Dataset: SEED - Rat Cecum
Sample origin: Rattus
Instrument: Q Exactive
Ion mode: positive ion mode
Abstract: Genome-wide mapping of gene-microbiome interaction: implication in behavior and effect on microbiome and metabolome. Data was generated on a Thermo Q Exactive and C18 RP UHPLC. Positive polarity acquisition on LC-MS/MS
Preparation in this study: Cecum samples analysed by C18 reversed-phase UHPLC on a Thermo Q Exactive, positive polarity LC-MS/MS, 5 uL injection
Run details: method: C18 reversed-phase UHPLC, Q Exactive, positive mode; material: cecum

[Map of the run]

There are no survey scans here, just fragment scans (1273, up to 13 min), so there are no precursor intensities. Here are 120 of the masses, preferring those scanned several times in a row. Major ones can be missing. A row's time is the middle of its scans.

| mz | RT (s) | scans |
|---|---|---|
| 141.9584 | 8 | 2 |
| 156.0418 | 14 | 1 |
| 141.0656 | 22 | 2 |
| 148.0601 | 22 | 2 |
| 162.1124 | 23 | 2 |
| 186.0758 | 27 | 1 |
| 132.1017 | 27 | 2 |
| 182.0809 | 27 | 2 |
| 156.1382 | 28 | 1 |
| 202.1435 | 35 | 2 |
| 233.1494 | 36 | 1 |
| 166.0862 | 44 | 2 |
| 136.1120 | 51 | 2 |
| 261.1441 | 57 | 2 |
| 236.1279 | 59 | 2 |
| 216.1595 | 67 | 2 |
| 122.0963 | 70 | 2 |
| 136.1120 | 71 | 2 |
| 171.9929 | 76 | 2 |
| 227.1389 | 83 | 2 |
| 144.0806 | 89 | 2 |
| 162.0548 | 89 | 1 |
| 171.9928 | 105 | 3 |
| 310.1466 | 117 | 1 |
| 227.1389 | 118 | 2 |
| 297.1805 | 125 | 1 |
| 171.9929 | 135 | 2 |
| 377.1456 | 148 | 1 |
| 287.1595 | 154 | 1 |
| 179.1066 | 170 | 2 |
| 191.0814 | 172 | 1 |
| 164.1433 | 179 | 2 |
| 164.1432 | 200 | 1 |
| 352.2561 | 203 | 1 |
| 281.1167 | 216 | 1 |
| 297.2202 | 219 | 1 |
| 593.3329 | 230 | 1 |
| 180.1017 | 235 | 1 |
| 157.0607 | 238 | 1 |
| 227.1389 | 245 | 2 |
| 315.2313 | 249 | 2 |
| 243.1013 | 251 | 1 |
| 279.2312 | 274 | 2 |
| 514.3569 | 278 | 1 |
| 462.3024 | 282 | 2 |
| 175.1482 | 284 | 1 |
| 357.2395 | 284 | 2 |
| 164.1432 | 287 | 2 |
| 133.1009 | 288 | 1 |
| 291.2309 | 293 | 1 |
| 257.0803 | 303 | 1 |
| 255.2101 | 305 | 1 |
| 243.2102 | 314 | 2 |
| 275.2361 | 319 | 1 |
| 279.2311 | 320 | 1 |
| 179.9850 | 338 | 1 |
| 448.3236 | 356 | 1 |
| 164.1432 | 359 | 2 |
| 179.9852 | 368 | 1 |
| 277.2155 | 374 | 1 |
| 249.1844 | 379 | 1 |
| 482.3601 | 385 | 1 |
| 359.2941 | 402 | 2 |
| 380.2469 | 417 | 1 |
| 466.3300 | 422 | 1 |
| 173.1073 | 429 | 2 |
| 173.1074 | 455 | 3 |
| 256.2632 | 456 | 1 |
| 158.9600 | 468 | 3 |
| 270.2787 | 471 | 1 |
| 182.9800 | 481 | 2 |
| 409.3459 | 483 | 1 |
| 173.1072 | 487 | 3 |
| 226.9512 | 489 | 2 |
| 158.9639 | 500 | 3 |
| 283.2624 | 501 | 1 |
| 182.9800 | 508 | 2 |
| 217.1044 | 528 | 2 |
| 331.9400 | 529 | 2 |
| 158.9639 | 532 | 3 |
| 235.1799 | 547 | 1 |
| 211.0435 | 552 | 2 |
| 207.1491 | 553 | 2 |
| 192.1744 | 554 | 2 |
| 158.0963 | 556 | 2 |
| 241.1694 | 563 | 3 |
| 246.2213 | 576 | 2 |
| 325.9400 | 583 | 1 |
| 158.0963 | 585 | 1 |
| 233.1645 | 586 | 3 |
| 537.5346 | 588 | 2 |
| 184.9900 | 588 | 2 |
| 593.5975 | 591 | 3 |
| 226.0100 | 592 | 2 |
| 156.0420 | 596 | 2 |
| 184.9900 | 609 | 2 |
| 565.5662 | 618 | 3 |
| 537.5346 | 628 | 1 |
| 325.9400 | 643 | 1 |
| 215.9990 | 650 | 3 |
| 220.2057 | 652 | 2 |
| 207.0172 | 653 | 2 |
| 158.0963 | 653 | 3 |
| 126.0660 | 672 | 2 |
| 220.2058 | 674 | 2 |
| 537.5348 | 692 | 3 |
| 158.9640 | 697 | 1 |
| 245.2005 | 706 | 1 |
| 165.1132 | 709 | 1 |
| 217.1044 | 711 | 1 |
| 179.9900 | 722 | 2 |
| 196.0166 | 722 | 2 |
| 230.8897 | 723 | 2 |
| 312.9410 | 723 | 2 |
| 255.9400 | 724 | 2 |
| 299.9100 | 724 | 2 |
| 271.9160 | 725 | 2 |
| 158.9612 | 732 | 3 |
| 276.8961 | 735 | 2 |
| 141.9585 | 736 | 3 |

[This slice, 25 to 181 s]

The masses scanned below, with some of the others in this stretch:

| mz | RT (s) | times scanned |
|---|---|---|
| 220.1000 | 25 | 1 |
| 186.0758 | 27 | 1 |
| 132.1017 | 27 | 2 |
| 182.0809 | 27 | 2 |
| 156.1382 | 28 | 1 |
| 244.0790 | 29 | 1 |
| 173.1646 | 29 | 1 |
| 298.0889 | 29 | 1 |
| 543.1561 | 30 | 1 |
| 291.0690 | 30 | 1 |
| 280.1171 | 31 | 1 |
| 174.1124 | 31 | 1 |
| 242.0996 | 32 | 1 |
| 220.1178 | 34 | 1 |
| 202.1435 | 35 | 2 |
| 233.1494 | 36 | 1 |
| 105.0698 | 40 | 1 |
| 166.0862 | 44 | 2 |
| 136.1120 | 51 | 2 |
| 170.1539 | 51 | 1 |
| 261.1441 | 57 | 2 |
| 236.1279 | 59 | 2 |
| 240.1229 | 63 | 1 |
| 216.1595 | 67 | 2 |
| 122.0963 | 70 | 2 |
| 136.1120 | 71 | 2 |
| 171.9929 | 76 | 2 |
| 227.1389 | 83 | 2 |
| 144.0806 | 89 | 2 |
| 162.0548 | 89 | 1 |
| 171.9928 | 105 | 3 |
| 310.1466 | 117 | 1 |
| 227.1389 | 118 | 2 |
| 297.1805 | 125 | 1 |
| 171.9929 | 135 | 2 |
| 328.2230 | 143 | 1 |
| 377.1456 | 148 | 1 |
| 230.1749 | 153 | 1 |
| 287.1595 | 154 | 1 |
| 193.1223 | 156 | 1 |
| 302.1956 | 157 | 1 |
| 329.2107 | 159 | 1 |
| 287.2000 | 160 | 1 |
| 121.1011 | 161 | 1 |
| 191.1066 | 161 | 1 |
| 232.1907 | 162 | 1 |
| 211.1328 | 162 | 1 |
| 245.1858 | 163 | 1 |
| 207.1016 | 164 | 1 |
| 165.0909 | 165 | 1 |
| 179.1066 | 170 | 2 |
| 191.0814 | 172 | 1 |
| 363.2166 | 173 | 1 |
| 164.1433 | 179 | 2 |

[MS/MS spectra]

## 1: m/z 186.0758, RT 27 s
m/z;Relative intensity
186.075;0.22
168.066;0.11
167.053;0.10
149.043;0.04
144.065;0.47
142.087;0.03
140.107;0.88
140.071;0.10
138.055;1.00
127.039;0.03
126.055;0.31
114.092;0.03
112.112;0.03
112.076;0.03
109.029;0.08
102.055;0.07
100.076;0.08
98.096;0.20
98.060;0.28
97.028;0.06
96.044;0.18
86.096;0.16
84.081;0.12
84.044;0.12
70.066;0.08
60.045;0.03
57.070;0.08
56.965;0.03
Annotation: The ion is C8H12NO4+. (p = 1.00).
Peak assignments: 57.070 C4H9+ | 70.066 C4H8N+ | 84.044 C4H6NO+ | 84.081 C5H10N+ | 86.096 C5H12N+ | 96.044 C5H6NO+ | 97.028 C5H5O2+ | 98.060 C5H8NO+ | 98.096 C6H12N+ | 100.076 C5H10NO+ | 102.055 C4H8NO2+ | 109.029 C6H5O2+ | 126.055 C6H8NO2+ | 138.055 C7H8NO2+ | 140.071 C7H10NO2+ | 144.065 C6H10NO3+ | 168.066 C8H10NO3+ | 186.075 C8H12NO4+ (precursor)

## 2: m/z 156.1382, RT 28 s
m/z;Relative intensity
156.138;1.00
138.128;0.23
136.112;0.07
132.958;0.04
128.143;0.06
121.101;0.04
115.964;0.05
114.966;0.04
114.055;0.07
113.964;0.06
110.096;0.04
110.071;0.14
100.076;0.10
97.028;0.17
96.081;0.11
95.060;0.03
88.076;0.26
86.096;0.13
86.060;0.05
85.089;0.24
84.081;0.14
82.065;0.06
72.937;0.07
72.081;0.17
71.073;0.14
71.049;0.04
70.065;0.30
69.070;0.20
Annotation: The ion is C9H18NO+. (p = 0.95).
Peak assignments: 69.070 C5H9+ | 70.065 C4H8N+ | 71.049 C4H7O+ | 72.081 C4H10N+ | 82.065 C5H8N+ | 84.081 C5H10N+ | 86.060 C4H8NO+ | 86.096 C5H12N+ | 88.076 C4H10NO+ | 96.081 C6H10N+ | 100.076 C5H10NO+ | 110.096 C7H12N+ | 121.101 C9H13+ | 128.143 C8H18N+ | 138.128 C9H16N+ | 156.138 C9H18NO+ (precursor)

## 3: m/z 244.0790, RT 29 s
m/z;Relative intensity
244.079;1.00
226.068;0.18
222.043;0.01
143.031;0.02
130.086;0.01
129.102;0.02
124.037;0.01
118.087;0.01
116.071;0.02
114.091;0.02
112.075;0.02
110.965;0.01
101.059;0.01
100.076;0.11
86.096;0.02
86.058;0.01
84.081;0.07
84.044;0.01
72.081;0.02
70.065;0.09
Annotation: The ion is C8H15NNaO6+. This ion alone may not settle the call. (p = 0.93).
Peak assignments: 70.065 C4H8N+ | 72.081 C4H10N+ | 84.044 C4H6NO+ | 84.081 C5H10N+ | 86.096 C5H12N+ | 100.076 C5H10NO+ | 101.059 C5H9O2+ | 112.075 C6H10NO+ | 114.091 C6H12NO+ | 116.071 C5H10NO2+ | 118.087 C5H12NO2+ | 124.037 C4H7NNaO2+ | 130.086 C6H12NO2+ | 143.031 C4H8NaO4+ | 226.068 C8H13NNaO5+ | 244.079 C8H15NNaO6+ (precursor)

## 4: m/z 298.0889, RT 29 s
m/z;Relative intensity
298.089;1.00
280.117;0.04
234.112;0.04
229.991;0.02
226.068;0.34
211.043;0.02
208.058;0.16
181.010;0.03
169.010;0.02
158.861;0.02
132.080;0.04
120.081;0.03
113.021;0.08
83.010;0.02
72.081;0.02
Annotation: Ion C11H17NNaO7+, likely [M+Na]+ of C11H17NO7; structure open. (p = 0.95).
Peak assignments: 72.081 C4H10N+ | 83.010 C2H4NaO2+ | 113.021 C3H6NaO3+ | 120.081 C8H10N+ | 132.080 C9H10N+ | 169.010 C5H6NaO5+ | 181.010 C6H6NaO5+ | 208.058 C8H11NNaO4+ | 226.068 C8H13NNaO5+ | 298.089 C11H17NNaO7+ (precursor)
Chance of each structure for C11H17NO7 [M+Na]+: CC(O)=NC1C2OCC(O2)C(O)C1OC(C)C(=O)O, p=48% | CC(=O)NC1C2COC(O2)C(O)C1OC(C)C(=O)O, p=5% | none of these, p=47%

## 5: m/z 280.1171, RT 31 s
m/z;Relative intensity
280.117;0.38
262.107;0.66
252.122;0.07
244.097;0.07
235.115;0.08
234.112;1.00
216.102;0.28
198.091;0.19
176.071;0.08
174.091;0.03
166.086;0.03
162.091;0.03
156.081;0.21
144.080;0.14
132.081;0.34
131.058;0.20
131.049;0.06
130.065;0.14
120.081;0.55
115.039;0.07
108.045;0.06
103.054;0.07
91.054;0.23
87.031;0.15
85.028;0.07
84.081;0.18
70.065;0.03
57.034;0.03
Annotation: The ion is C14H18NO5+. (p = 0.99). Likely class: Carboxylic acids and derivatives.
Peak assignments: 84.081 C5H10N+ | 85.028 C4H5O2+ | 91.054 C7H7+ | 103.054 C8H7+ | 108.045 C6H6NO+ | 115.039 C5H7O3+ | 120.081 C8H10N+ | 130.065 C9H8N+ | 131.049 C9H7O+ | 132.081 C9H10N+ | 144.080 C10H10N+ | 156.081 C11H10N+ | 176.071 C10H10NO2+ | 198.091 C13H12NO+ | 216.102 C13H14NO2+ | 234.112 C13H16NO3+ | 244.097 C14H14NO3+ | 252.122 C13H18NO4+ | 262.107 C14H16NO4+ | 280.117 C14H18NO5+ (precursor)
Chance of each structure for C14H19NO6 [M+H-H2O]+: O=C(O)C(Cc1ccccc1)NCC(=O)C(O)C(O)CO, p=27% | O=C(O)C(Cc1ccccc1)NCC1(O)OCC(O)C1O, p=11% | none of these, p=62%

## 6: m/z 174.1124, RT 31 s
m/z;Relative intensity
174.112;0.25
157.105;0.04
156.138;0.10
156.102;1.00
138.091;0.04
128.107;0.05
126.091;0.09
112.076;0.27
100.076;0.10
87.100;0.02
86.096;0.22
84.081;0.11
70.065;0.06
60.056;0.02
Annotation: Ion C8H16NO3+, likely [M+H]+ of C8H15NO3; structure open. (p = 0.96).
Peak assignments: 70.065 C4H8N+ | 84.081 C5H10N+ | 86.096 C5H12N+ | 100.076 C5H10NO+ | 112.076 C6H10NO+ | 126.091 C7H12NO+ | 128.107 C7H14NO+ | 138.091 C8H12NO+ | 156.102 C8H14NO2+ | 174.112 C8H16NO3+ (precursor)

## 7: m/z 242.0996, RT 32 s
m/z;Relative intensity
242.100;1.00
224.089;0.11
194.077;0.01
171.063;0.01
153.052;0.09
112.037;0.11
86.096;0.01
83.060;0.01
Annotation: Neutral formula C9H17NO5 ([M+Na]+); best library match pantothenic acid, SMILES CC(C)(CO)C(O)C(=O)NCCC(=O)O.
Peak assignments: 112.037 C3H7NNaO2+ | 153.052 C6H10NaO3+ | 171.063 C6H12NaO4+ | 224.089 C9H15NNaO4+ | 242.100 C9H17NNaO5+ (precursor)

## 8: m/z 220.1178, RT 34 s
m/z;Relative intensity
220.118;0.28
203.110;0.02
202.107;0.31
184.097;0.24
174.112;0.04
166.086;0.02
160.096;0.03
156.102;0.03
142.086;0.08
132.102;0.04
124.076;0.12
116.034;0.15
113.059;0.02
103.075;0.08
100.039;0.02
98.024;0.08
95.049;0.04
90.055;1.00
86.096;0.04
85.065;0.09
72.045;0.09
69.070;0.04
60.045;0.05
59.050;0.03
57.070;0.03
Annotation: Appears at about the same time as scan 7, and the two masses fit one molecule, C9H17NO5, as [M+Na]+ there and [M+H]+ here. Level 2: pantothenic acid | C9H17NO5 | [M+H]+ | CC(C)(CO)C(O)C(=O)NCCC(=O)O. Class: Organic oxygen compounds > Organooxygen compounds.
Peak assignments: 57.070 C4H9+ | 59.050 C3H7O+ | 69.070 C5H9+ | 72.045 C3H6NO+ | 85.065 C5H9O+ | 86.096 C5H12N+ | 90.055 C3H8NO2+ | 95.049 C6H7O+ | 98.024 C4H4NO2+ | 100.039 C4H6NO2+ | 103.075 C5H11O2+ (piece *C(O)C(C)(C)CO) | 113.059 C6H9O2+ | 116.034 C4H6NO3+ (piece *C(=O)NCCC(=O)O) | 124.076 C7H10NO+ | 142.086 C7H12NO2+ | 156.102 C8H14NO2+ | 160.096 C7H14NO3+ (piece *CNC(=O)C(O)C(C)(C)CO) | 166.086 C9H12NO2+ | 174.112 C8H16NO3+ | 184.097 C9H14NO3+ | 202.107 C9H16NO4+ | 220.118 C9H18NO5+ (precursor)

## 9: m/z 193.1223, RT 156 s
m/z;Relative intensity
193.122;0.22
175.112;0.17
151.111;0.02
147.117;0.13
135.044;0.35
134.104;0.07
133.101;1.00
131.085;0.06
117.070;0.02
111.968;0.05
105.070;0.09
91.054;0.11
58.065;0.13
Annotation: The ion is C12H17O2+. (p = 1.00).
Peak assignments: 91.054 C7H7+ | 105.070 C8H9+ | 131.085 C10H11+ | 133.101 C10H13+ | 135.044 C8H7O2+ | 147.117 C11H15+ | 175.112 C12H15O+ | 193.122 C12H17O2+ (precursor)
Chance of each structure for C12H16O2 [M+H]+: CC(=O)OC1CC2CC1C1CC=CC21, p=22% | C=C(C)C1C=CC2(C)OC(=O)CC2C1, p=6% | none of these, p=72%

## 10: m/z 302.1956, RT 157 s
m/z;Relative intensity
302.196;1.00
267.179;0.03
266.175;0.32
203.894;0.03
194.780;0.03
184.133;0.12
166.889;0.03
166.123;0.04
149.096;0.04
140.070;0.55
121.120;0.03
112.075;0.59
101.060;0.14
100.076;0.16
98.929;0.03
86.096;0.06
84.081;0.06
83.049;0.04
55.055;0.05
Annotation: Ion C15H28NO5+, likely [M+H]+ of C15H27NO5; structure open. (p = 0.92).
Peak assignments: 55.055 C4H7+ | 83.049 C5H7O+ | 84.081 C5H10N+ | 86.096 C5H12N+ | 100.076 C5H10NO+ | 101.060 C5H9O2+ | 112.075 C6H10NO+ | 140.070 C7H10NO2+ | 149.096 C10H13O+ | 166.123 C10H16NO+ | 184.133 C10H18NO2+ | 266.175 C15H24NO3+ | 302.196 C15H28NO5+ (precursor)

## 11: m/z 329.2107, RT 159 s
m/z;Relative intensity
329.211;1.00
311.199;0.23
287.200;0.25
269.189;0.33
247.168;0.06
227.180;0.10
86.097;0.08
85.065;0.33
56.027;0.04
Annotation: Level 4: C21H29O3+.
Peak assignments: 85.065 C5H9O+ | 227.180 C17H23+ | 269.189 C19H25O+ | 287.200 C19H27O2+ | 311.199 C21H27O2+ | 329.211 C21H29O3+ (precursor)

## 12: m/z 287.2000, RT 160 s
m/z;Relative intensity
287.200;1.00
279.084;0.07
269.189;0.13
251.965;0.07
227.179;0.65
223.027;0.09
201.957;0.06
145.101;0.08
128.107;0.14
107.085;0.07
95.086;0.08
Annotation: The ion is C19H27O2+. (p = 0.97).
Peak assignments: 95.086 C7H11+ | 107.085 C8H11+ | 145.101 C11H13+ | 227.179 C17H23+ | 269.189 C19H25O+ | 287.200 C19H27O2+ (precursor)
Chance of each structure for C19H26O2 [M+H]+: 10-[(E)-non-1-enyl]tricyclo[5.2.1.04,10]dec-5-ene-2,9-dione, CCCCCCCC=CC12C3C=CC1CC(=O)C2C(=O)C3, p=11% | CCCCC1=C2C3=C(C)C(=O)CC3CC2(O)C2CCCC12, p=4% | none of these, p=85%

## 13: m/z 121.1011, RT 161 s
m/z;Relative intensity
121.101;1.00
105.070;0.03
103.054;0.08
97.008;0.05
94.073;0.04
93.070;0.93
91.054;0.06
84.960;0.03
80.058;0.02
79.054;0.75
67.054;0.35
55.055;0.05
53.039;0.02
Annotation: The ion is C9H13+. (p = 1.00).
Peak assignments: 55.055 C4H7+ | 67.054 C5H7+ | 79.054 C6H7+ | 91.054 C7H7+ | 93.070 C7H9+ | 121.101 C9H13+ (precursor)

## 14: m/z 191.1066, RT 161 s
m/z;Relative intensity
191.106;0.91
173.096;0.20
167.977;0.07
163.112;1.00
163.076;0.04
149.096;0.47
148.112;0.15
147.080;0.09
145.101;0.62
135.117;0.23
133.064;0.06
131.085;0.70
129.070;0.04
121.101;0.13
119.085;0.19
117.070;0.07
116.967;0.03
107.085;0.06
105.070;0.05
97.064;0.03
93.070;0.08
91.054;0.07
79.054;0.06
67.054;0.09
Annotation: The ion is C12H15O2+. May be an in-source fragment. (p = 1.00).
Peak assignments: 67.054 C5H7+ | 79.054 C6H7+ | 91.054 C7H7+ | 93.070 C7H9+ | 105.070 C8H9+ | 107.085 C8H11+ | 117.070 C9H9+ | 119.085 C9H11+ | 121.101 C9H13+ | 129.070 C10H9+ | 131.085 C10H11+ | 133.064 C9H9O+ | 135.117 C10H15+ | 145.101 C11H13+ | 147.080 C10H11O+ | 149.096 C10H13O+ | 163.076 C10H11O2+ | 163.112 C11H15O+ | 173.096 C12H13O+ | 191.106 C12H15O2+ (precursor)

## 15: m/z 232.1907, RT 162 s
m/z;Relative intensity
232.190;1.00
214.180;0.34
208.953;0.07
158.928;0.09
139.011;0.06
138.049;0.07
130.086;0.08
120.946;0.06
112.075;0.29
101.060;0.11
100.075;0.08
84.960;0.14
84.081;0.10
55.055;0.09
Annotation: Ion C12H26NO3+, likely [M+H]+ of C12H25NO3; structure open. (p = 0.94).
Peak assignments: 55.055 C4H7+ | 84.081 C5H10N+ | 100.075 C5H10NO+ | 101.060 C5H9O2+ | 112.075 C6H10NO+ | 130.086 C6H12NO2+ | 214.180 C12H24NO2+ | 232.190 C12H26NO3+ (precursor)

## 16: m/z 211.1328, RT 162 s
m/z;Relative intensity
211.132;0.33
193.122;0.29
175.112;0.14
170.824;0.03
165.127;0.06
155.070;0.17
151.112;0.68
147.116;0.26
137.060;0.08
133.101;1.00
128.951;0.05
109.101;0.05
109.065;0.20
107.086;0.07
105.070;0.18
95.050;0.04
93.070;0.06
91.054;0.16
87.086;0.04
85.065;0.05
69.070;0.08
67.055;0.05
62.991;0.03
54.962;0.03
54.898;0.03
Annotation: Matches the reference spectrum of Jasmonic acid. Formula C12H18O3, ion [M+H]+, structure CCC=CCC1C(=O)CCC1CC(=O)O. (Lipids and lipid-like molecules > Fatty Acyls).
Peak assignments: 69.070 C5H9+ (piece *CC=CCC) | 85.065 C5H9O+ | 91.054 C7H7+ | 93.070 C7H9+ | 95.050 C6H7O+ | 105.070 C8H9+ | 107.086 C8H11+ | 109.065 C7H9O+ | 133.101 C10H13+ | 137.060 C8H9O2+ | 147.116 C11H15+ | 151.112 C10H15O+ (piece *C1CCC(=O)C1CC=CCC) | 155.070 C8H11O3+ (piece *CC1C(=O)CCC1CC(=O)O) | 165.127 C11H17O+ | 175.112 C12H15O+ | 193.122 C12H17O2+ | 211.132 C12H19O3+ (precursor)

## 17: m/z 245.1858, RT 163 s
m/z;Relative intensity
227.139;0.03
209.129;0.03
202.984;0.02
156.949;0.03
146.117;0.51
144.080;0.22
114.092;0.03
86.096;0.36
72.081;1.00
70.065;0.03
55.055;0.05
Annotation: Ion C12H25N2O3+, likely [M+H]+ of C12H24N2O3; structure open. (p = 0.97). Likely class: Carboxylic acids and derivatives.
Peak assignments: 55.055 C4H7+ | 72.081 C4H10N+ | 86.096 C5H12N+ | 146.117 C7H16NO2+

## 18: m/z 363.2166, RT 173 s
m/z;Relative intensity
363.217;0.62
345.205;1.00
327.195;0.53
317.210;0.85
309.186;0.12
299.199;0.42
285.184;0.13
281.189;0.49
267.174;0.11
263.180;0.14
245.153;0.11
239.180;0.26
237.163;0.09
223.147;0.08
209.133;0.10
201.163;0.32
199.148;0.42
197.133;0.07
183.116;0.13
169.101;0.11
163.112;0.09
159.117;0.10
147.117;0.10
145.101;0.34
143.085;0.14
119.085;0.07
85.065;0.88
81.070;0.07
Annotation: Ion C21H31O5+, likely [M+H]+ of C21H30O5; structure open. (p = 0.91). Likely class: Steroids and steroid derivatives.
Peak assignments: 81.070 C6H9+ | 85.065 C5H9O+ | 119.085 C9H11+ | 143.085 C11H11+ | 145.101 C11H13+ | 147.117 C11H15+ | 159.117 C12H15+ | 163.112 C11H15O+ | 169.101 C13H13+ | 183.116 C14H15+ | 197.133 C15H17+ | 199.148 C15H19+ | 201.163 C15H21+ | 237.163 C18H21+ | 239.180 C18H23+ | 245.153 C16H21O2+ | 263.180 C20H23+ | 267.174 C19H23O+ | 281.189 C20H25O+ | 285.184 C19H25O2+ | 299.199 C20H27O2+ | 317.210 C20H29O3+ | 327.195 C21H27O3+ | 345.205 C21H29O4+ | 363.217 C21H31O5+ (precursor)
Chance of each structure for C21H30O5 [M+H]+: 5beta-Dihydroaldosterone, CC12CCC(=O)CC1CCC1C2C(O)CC2(C=O)C(C(=O)CO)CCC12, p=10% | CC(=O)C1CCC2C3CCC4CC(=O)CCC4(C)C3C(O)CC12C(=O)O, p=5% | none of these, p=85%

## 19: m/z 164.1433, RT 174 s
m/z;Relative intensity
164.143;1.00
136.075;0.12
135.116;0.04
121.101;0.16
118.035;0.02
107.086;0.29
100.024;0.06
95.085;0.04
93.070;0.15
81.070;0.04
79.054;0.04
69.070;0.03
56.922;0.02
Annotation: The ion is C11H18N+. (p = 0.96).
Peak assignments: 69.070 C5H9+ | 79.054 C6H7+ | 81.070 C6H9+ | 93.070 C7H9+ | 95.085 C7H11+ | 107.086 C8H11+ | 121.101 C9H13+ | 135.116 C10H15+ | 164.143 C11H18N+ (precursor)

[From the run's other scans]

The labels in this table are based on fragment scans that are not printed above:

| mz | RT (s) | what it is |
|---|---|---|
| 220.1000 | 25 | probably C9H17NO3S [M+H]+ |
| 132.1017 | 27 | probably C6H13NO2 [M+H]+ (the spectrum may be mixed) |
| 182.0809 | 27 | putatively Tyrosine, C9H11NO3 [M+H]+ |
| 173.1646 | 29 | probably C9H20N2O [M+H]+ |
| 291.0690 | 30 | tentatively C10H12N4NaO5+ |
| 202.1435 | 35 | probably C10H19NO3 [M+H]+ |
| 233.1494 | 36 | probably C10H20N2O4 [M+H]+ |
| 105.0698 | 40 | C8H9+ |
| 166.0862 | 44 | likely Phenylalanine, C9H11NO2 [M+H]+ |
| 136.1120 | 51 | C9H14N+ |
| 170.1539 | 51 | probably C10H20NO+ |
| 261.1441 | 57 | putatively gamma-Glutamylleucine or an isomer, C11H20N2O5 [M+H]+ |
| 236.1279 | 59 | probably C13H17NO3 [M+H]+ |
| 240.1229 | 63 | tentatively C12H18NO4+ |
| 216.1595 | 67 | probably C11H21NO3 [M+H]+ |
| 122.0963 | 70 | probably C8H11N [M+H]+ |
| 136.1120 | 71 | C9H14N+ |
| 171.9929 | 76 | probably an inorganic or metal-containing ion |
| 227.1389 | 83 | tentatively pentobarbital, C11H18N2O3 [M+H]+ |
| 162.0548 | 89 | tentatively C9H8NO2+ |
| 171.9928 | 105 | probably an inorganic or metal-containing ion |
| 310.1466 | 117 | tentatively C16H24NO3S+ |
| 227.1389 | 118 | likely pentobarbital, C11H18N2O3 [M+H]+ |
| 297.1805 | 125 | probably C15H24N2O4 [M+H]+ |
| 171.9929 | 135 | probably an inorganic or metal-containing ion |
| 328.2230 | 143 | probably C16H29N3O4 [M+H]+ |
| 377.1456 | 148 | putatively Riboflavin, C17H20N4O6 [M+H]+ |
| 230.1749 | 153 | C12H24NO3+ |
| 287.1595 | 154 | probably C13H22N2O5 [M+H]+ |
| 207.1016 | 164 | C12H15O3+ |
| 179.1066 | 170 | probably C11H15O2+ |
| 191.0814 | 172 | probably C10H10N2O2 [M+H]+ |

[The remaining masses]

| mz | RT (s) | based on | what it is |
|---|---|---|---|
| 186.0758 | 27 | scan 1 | C8H12NO4+ |
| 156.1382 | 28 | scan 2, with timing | probably [M+H-NH3]+ of the molecule that gives 173.1646 (C9H20N2O) |
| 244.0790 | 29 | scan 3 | probably C8H15NNaO6+ |
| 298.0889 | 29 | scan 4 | probably C11H17NO7 [M+Na]+ |
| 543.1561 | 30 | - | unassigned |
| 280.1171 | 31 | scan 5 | C14H18NO5+ |
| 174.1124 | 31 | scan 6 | probably C8H15NO3 [M+H]+ |
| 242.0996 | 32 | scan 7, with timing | probably [M+Na]+ of the molecule that gives 220.1178 (putatively pantothenic acid) |
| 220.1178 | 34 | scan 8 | putatively pantothenic acid, C9H17NO5 [M+H]+ |
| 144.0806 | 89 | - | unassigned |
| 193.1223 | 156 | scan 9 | C12H17O2+ |
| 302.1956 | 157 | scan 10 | probably C15H27NO5 [M+H]+ |
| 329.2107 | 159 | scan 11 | C21H29O3+ |
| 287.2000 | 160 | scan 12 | C19H27O2+ |
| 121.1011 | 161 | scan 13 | C9H13+ |
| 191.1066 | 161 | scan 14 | C12H15O2+ |
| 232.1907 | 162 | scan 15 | probably C12H25NO3 [M+H]+ |
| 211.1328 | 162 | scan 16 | putatively Jasmonic acid, C12H18O3 [M+H]+ |
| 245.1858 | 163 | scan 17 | probably C12H24N2O3 [M+H]+ |
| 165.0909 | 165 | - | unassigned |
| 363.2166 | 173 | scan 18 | probably C21H30O5 [M+H]+ |
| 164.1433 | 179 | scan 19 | C11H18N+ |

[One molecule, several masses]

- At 29 s, 2 masses probably come from one molecule, C9H20N2O: 173.1646 [M+H]+ and 156.1382 [M+H-NH3]+.
- At 34 s, 2 masses probably come from one molecule, putatively pantothenic acid (C9H17NO5): 220.1178 [M+H]+ and 242.0996 [M+Na]+.